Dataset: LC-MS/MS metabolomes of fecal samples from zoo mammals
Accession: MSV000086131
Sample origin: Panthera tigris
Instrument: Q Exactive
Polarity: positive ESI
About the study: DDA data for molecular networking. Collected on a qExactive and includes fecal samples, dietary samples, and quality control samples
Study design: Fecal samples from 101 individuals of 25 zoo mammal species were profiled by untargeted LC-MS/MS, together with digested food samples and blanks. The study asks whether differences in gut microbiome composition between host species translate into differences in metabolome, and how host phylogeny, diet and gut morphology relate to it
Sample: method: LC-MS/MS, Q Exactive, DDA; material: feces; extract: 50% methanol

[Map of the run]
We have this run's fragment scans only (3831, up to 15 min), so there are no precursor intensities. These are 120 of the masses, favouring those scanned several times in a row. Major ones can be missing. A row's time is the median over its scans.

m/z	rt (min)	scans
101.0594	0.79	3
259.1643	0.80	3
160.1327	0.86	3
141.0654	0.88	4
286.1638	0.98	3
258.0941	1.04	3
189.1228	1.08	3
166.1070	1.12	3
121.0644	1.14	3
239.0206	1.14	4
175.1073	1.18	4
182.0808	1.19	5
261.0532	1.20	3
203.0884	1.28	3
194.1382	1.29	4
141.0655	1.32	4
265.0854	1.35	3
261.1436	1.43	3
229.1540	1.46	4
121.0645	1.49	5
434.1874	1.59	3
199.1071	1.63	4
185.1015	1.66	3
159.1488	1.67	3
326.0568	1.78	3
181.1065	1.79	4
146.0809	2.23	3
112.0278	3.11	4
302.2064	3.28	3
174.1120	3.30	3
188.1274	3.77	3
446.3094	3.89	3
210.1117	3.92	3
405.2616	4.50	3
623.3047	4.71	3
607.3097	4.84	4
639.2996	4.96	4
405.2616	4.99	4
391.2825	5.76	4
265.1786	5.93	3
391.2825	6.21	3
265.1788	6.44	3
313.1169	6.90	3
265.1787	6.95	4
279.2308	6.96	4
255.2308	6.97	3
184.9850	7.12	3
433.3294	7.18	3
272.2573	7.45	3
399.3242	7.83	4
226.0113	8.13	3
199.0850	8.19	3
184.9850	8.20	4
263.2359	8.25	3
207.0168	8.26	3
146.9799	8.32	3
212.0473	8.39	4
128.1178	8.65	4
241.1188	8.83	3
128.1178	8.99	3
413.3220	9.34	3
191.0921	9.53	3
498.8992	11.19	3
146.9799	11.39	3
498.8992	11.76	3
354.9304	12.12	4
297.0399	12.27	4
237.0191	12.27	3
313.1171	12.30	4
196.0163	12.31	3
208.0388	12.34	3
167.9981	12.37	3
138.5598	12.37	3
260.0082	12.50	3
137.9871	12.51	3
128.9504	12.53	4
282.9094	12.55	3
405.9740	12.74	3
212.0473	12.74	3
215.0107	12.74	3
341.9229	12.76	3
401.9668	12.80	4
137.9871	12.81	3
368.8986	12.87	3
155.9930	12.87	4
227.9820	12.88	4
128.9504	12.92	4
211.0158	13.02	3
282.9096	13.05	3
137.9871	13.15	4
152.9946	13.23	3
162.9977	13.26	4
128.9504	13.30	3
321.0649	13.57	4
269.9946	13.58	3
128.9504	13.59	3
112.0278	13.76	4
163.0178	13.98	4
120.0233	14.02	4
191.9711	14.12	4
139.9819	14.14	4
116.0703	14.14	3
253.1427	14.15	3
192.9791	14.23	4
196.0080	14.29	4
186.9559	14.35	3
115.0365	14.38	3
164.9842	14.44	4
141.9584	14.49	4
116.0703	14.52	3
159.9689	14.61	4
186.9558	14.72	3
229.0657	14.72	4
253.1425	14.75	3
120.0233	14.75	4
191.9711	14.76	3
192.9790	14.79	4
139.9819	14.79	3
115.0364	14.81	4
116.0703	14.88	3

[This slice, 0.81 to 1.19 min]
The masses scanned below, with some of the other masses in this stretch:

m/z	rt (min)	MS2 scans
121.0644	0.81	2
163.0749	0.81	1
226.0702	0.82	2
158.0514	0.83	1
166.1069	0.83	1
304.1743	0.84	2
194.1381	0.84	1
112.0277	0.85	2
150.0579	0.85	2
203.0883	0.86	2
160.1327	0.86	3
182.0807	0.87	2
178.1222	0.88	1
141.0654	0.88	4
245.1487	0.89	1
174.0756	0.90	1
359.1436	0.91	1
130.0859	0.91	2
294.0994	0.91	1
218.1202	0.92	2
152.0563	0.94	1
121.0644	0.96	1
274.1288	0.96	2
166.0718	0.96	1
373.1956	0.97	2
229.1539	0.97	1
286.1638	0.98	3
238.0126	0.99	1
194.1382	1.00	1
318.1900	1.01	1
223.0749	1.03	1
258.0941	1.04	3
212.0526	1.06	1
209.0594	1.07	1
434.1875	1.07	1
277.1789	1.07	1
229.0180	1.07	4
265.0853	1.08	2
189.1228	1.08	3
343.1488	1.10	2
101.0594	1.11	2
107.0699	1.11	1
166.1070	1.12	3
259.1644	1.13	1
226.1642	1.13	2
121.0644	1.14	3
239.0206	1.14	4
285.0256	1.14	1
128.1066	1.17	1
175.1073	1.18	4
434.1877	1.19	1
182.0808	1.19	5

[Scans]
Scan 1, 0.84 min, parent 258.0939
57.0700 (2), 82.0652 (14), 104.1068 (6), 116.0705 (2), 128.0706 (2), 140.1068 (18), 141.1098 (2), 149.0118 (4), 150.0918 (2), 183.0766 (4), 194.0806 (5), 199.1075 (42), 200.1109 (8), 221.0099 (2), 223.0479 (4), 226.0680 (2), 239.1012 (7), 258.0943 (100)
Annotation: Ion formula C9H17NNaO6+; adduct and structure open. This ion alone may not settle the call.

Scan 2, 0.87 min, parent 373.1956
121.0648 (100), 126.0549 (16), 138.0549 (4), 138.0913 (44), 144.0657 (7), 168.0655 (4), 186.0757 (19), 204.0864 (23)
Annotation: Formula candidates: C17H29N2O7+, score 0.83. Under C17H29N2O7+: fragments: 204.0864 C8H14NO5+, 186.0757 C8H12NO4+, 168.0655 C8H10NO3+, 144.0657 C6H10NO3+, 138.0913 C8H12NO+, 138.0549 C7H8NO2+, 126.0549 C6H8NO2+, 121.0648 C8H9O+.

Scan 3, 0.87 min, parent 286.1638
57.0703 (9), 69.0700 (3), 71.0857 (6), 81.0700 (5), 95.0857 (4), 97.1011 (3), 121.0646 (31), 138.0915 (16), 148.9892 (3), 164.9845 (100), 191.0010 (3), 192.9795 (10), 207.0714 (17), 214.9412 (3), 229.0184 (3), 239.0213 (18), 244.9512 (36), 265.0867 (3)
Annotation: Best ion formula, uncertain: C14H24NO5+. This spectrum alone may not be enough to confirm it. Some main peaks are unassigned, so the spectrum may be mixed.

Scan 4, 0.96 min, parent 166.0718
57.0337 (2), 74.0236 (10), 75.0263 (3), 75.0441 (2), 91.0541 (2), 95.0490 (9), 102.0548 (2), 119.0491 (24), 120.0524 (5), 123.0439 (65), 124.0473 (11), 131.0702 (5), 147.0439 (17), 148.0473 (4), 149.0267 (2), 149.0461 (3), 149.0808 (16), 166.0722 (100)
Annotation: Best ion formula, uncertain: C6H8N5O+. This spectrum alone may not be enough to confirm it.

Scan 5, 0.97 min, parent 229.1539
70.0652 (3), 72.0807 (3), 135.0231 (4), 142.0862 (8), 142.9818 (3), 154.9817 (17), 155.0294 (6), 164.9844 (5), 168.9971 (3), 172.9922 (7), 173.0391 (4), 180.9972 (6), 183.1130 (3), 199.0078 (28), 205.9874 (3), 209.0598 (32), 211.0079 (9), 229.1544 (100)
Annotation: Ion formula C11H21N2O3+; adduct and structure open. A better scan would help confirm this.

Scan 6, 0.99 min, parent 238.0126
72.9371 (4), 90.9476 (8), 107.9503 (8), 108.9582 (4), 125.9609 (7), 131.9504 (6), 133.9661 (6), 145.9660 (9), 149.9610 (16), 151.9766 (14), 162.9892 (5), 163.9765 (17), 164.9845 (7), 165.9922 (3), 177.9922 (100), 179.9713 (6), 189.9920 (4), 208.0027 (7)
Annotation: Reads as inorganic or metal-containing ion.

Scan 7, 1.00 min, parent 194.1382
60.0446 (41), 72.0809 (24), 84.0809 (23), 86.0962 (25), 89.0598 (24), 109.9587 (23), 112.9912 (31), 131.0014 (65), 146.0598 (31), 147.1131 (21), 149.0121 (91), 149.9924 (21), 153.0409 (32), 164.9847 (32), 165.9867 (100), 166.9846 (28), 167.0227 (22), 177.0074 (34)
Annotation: Best ion formula, uncertain: C8H20NO4+. A better scan would help confirm this. Some main peaks are unassigned, so the spectrum may be mixed.

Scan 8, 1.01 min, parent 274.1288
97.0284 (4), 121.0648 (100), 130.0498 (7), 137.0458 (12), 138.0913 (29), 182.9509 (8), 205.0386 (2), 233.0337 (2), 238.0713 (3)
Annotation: Formula candidates: C13H16N5O2+, score 0.86; C13H24NOS2+, score 0.09. Top candidate: [M+H]+ of C13H15N5O2. Under C13H16N5O2+: peaks explained: 138.0913 C8H12NO+, 137.0458 C5H5N4O+, 121.0648 C8H9O+, 97.0284 C5H5O2+.

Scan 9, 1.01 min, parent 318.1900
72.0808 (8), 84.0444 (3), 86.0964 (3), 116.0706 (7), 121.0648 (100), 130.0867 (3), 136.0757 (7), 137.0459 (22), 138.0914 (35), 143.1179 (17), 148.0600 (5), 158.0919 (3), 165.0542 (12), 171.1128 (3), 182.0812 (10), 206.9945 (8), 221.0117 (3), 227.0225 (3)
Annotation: Best ion formula, uncertain: C15H28NO6+. This spectrum alone may not be enough to confirm it.
Peak assignments: 121.0648 C8H9O+; 165.0542 C9H9O3+

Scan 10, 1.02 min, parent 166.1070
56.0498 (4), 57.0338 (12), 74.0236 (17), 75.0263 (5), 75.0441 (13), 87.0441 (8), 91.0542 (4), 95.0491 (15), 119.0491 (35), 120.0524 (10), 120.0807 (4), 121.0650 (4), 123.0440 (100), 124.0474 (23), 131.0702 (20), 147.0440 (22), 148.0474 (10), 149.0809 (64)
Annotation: Likely formula C6H12O4 ([M+NH4]+, ion C6H16NO4+).

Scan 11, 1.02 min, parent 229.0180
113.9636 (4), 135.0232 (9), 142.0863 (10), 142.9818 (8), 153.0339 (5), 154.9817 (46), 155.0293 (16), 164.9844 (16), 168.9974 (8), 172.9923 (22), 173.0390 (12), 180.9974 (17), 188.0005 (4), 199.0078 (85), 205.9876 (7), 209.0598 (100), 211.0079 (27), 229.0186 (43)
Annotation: Neutral losses: H2O to 211.0079, CH2O to 199.0078.

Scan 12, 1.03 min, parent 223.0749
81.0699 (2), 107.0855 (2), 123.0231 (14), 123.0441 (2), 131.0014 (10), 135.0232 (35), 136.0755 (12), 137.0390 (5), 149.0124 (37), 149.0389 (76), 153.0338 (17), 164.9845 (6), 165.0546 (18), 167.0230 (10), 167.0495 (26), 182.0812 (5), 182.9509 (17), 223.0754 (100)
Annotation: Best ion formula, uncertain: C10H16NaO2S+. This ion alone may not settle the call.
Peak assignments: 123.0231 C5H8NaS+ (C5H8O2 lost); 135.0232 C6H8NaS+ (C4H8O2 lost); 137.0390 C6H10NaS+ (C4H6O2 lost); 149.0389 C7H10NaS+ (C3H6O2 lost); 153.0338 C6H10NaOS+ (C4H6O lost); 167.0495 C7H12NaOS+ (C3H4O lost); 223.0754 precursor

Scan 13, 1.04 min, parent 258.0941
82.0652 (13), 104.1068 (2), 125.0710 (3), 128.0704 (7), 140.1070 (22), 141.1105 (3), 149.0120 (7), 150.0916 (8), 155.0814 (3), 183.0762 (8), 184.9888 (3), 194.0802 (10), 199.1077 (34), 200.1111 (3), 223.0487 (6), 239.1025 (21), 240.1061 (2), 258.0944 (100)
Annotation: Fragments with one fitting formula: 155.0814 C7H11N2O2+, 128.0704 C6H10NO2+, 104.1068 C5H14NO+, 82.0652 C5H8N+.

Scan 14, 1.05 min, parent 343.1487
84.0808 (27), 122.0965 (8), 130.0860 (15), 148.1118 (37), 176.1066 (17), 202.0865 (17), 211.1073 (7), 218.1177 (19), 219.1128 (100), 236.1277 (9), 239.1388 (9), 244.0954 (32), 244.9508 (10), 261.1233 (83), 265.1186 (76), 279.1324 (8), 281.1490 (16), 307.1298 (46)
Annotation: Likely formula C15H22N2O7 ([M+H]+, ion C15H23N2O7+).
Peak assignments: 84.0808 C5H10N+; 122.0965 C8H12N+; 130.0860 C6H12NO2+; 148.1118 C10H14N+ (C5H9NO7 lost); 176.1066 C11H14NO+ (C4H9NO6 lost); 202.0865 C12H12NO2+; 211.1073 C10H15N2O3+ (C5H8O4 lost); 218.1177 C13H16NO2+ (C2H7NO5 lost); 219.1128 C12H15N2O2+ (C3H8O5 lost); 236.1277 C13H18NO3+ (C2H5NO4 lost); 239.1388 C12H19N2O3+ (C3H4O4 lost); 261.1233 C14H17N2O3+; 265.1186 C13H17N2O4+ (C2H6O3 lost); 281.1490 C14H21N2O4+ (CH2O3 lost); 307.1298 C15H19N2O5+ (2 H2O lost)

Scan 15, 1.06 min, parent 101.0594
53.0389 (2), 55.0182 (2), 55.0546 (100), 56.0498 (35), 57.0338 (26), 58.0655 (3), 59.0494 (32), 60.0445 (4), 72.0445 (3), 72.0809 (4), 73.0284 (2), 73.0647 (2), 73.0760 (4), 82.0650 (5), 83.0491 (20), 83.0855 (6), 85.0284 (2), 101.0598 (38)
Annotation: Likely formula C5H8O2 ([M+H]+, ion C5H9O2+).
Peak assignments: 55.0546 C4H7+ (CH2O2 lost); 57.0338 C3H5O+ (C2H4O lost); 59.0494 C3H7O+ (C2H2O lost); 83.0491 C5H7O+ (H2O lost); 101.0598 precursor
Structure candidates, most likely first: 3-Hydroxy-2-methyl-[S-(R,R)]-butanoic acid, CC(O)C(C)C(=O)O as [M+H-H2O]+ (7%); 5-valerolactone, O=C1CCCCO1 as [M+H]+ (5%); CCC(=O)C(C)=O as [M+H]+ (4%); Coffee furanone, CC1OCCC1=O as [M+H]+ (3%); other (81%)

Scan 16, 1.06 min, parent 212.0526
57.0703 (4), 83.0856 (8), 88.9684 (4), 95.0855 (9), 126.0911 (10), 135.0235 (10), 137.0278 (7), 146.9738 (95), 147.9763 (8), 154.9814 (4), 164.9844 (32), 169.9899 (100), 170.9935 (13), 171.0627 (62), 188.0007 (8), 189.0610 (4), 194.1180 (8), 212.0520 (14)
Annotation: Best ion formula, uncertain: C7H11NNaO5+. This ion alone may not settle the call. Some main peaks are unassigned, so the spectrum may be mixed.

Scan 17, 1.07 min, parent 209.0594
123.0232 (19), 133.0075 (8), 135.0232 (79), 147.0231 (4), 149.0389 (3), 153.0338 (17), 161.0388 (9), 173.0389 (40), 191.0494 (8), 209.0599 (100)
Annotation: Neutral losses: 2 H2O to 173.0389. Formula candidates: C14H9O2+, score 0.89.

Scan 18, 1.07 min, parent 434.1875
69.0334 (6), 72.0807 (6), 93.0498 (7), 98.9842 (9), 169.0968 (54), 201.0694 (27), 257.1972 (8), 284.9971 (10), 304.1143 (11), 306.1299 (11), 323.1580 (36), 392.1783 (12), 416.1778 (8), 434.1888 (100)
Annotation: Best ion formula, uncertain: C17H32N5O4S2+.
Peak assignments: 69.0334 C4H5O+; 72.0807 C4H10N+; 169.0968 C8H13N2O2+; 257.1972 C12H25N4O2+ (C5H7NO2S2 lost); 304.1143 C12H22N3O2S2+ (C5H10N2O2 lost); 306.1299 C12H24N3O2S2+ (C5H8N2O2 lost); 392.1783 C15H30N5O3S2+ (C2H2O lost); 416.1778 C17H30N5O3S2+ (H2O lost); 434.1888 precursor

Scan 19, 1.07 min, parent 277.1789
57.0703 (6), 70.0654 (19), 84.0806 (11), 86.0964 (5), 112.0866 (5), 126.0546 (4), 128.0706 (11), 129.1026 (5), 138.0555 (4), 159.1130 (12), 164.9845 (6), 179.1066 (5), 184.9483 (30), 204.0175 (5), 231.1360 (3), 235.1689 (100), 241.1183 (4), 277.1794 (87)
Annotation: Neutral losses: C2H2O to 235.1689. Fragments with one fitting formula: 84.0806 C5H10N+, 70.0654 C4H8N+, 57.0703 C4H9+.

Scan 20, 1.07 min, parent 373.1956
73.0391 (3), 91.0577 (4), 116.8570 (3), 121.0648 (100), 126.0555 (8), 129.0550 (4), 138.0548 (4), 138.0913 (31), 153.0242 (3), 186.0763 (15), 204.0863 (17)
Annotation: Formula candidates: C17H29N2O7+, score 0.81. Under C17H29N2O7+: peaks explained: 204.0863 C8H14NO5+, 186.0763 C8H12NO4+, 138.0913 C8H12NO+, 126.0555 C6H8NO2+, 121.0648 C8H9O+.

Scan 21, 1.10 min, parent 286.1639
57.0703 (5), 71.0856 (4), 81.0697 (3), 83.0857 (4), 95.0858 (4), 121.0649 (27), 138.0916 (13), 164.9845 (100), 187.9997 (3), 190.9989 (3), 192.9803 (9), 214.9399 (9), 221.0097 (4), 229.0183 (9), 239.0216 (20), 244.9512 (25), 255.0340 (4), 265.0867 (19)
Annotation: Fragments with one fitting formula: 138.0916 C8H12NO+, 121.0649 C8H9O+.

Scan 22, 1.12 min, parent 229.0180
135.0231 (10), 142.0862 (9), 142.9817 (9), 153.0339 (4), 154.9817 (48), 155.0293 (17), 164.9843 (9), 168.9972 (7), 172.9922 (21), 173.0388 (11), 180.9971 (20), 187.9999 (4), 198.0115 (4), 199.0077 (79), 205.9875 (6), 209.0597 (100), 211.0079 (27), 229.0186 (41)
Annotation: Neutral losses: H2O to 211.0079, CH2O to 199.0077.

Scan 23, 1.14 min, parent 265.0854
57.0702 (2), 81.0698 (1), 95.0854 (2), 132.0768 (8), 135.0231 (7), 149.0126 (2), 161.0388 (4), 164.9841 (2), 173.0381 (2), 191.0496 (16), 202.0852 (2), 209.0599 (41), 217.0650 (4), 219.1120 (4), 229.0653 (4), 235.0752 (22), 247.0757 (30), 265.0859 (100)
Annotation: Probably not a sample metabolite as such: calcium adduct ion, CaC12H16N3Na+. A better scan would help confirm this.

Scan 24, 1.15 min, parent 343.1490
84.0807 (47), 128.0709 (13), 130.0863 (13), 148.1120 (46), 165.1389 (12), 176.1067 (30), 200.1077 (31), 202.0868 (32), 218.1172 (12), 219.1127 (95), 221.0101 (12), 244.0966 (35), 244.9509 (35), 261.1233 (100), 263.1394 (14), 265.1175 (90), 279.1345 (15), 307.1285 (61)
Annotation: Likely formula C15H22N2O7 ([M+H]+, ion C15H23N2O7+). Class: Carboxylic acids and derivatives.
Peak assignments: 84.0807 C5H10N+; 128.0709 C6H10NO2+; 130.0863 C6H12NO2+; 148.1120 C10H14N+ (C5H9NO7 lost); 165.1389 C10H17N2+ (C5H6O7 lost); 176.1067 C11H14NO+ (C4H9NO6 lost); 200.1077 C13H14NO+; 202.0868 C12H12NO2+; 218.1172 C13H16NO2+ (C2H7NO5 lost); 219.1127 C12H15N2O2+ (C3H8O5 lost); 244.0966 C14H14NO3+; 261.1233 C14H17N2O3+; 263.1394 C14H19N2O3+ (CH4O4 lost); 265.1175 C13H17N2O4+ (C2H6O3 lost); 279.1345 C14H19N2O4+ (CH2O2 + H2O lost); 307.1285 C15H19N2O5+ (2 H2O lost)

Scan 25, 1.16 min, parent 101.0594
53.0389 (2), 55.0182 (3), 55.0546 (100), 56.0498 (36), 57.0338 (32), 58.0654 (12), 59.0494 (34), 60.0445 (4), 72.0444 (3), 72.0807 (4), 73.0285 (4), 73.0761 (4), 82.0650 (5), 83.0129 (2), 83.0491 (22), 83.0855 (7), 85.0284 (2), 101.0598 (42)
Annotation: Likely formula C5H8O2 ([M+H]+, ion C5H9O2+).
Peak assignments: 55.0546 C4H7+ (CH2O2 lost); 57.0338 C3H5O+ (C2H4O lost); 59.0494 C3H7O+ (C2H2O lost); 83.0491 C5H7O+ (H2O lost); 101.0598 precursor
Structure candidates, most likely first: 3-Hydroxy-2-methyl-[S-(R,R)]-butanoic acid, CC(O)C(C)C(=O)O as [M+H-H2O]+ (7%); 5-valerolactone, O=C1CCCCO1 as [M+H]+ (5%); CCC(=O)C(C)=O as [M+H]+ (4%); Coffee furanone, CC1OCCC1=O as [M+H]+ (3%); other (81%)

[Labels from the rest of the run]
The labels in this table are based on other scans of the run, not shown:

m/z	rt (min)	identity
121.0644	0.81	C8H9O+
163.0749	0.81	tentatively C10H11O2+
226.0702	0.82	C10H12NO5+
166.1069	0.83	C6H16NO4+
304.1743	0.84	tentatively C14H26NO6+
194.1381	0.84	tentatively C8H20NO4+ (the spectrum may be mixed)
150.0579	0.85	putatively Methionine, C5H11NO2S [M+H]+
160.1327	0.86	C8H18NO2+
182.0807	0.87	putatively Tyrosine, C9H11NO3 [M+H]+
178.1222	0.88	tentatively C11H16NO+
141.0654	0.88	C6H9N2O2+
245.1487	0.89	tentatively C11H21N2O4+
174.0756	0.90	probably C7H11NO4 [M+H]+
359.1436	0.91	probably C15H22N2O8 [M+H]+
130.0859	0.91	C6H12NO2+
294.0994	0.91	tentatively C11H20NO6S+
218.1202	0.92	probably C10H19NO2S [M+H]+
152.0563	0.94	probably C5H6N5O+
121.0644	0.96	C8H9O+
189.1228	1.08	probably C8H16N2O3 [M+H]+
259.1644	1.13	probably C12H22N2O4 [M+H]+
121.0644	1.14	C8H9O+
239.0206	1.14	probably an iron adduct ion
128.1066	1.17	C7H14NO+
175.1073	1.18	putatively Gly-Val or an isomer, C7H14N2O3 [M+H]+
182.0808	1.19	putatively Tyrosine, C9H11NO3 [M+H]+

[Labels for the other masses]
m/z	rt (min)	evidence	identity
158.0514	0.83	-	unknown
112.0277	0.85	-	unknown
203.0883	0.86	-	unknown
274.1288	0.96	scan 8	unknown
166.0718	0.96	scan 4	tentatively C6H8N5O+
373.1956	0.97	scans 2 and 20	unknown
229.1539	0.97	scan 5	probably C11H21N2O3+
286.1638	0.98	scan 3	tentatively C14H24NO5+ (the spectrum may be mixed)
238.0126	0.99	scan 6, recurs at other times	probably an inorganic or metal-containing ion (perhaps background, or a peak's tail)
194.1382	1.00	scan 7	tentatively C8H20NO4+ (the spectrum may be mixed)
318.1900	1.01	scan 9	tentatively C15H28NO6+
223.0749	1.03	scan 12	tentatively C10H16NaO2S+
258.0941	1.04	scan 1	probably C9H17NNaO6+
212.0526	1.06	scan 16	tentatively C7H11NNaO5+ (the spectrum may be mixed)
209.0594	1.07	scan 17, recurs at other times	unknown (perhaps background, or a peak's tail)
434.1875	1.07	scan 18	tentatively C17H32N5O4S2+
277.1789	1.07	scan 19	unknown
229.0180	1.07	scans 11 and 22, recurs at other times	unknown (perhaps background, or a peak's tail)
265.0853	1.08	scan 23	probably a calcium adduct ion
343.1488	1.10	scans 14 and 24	probably C15H22N2O7 [M+H]+
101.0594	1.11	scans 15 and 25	probably C5H8O2 [M+H]+
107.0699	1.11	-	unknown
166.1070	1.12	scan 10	probably C6H12O4 [M+NH4]+
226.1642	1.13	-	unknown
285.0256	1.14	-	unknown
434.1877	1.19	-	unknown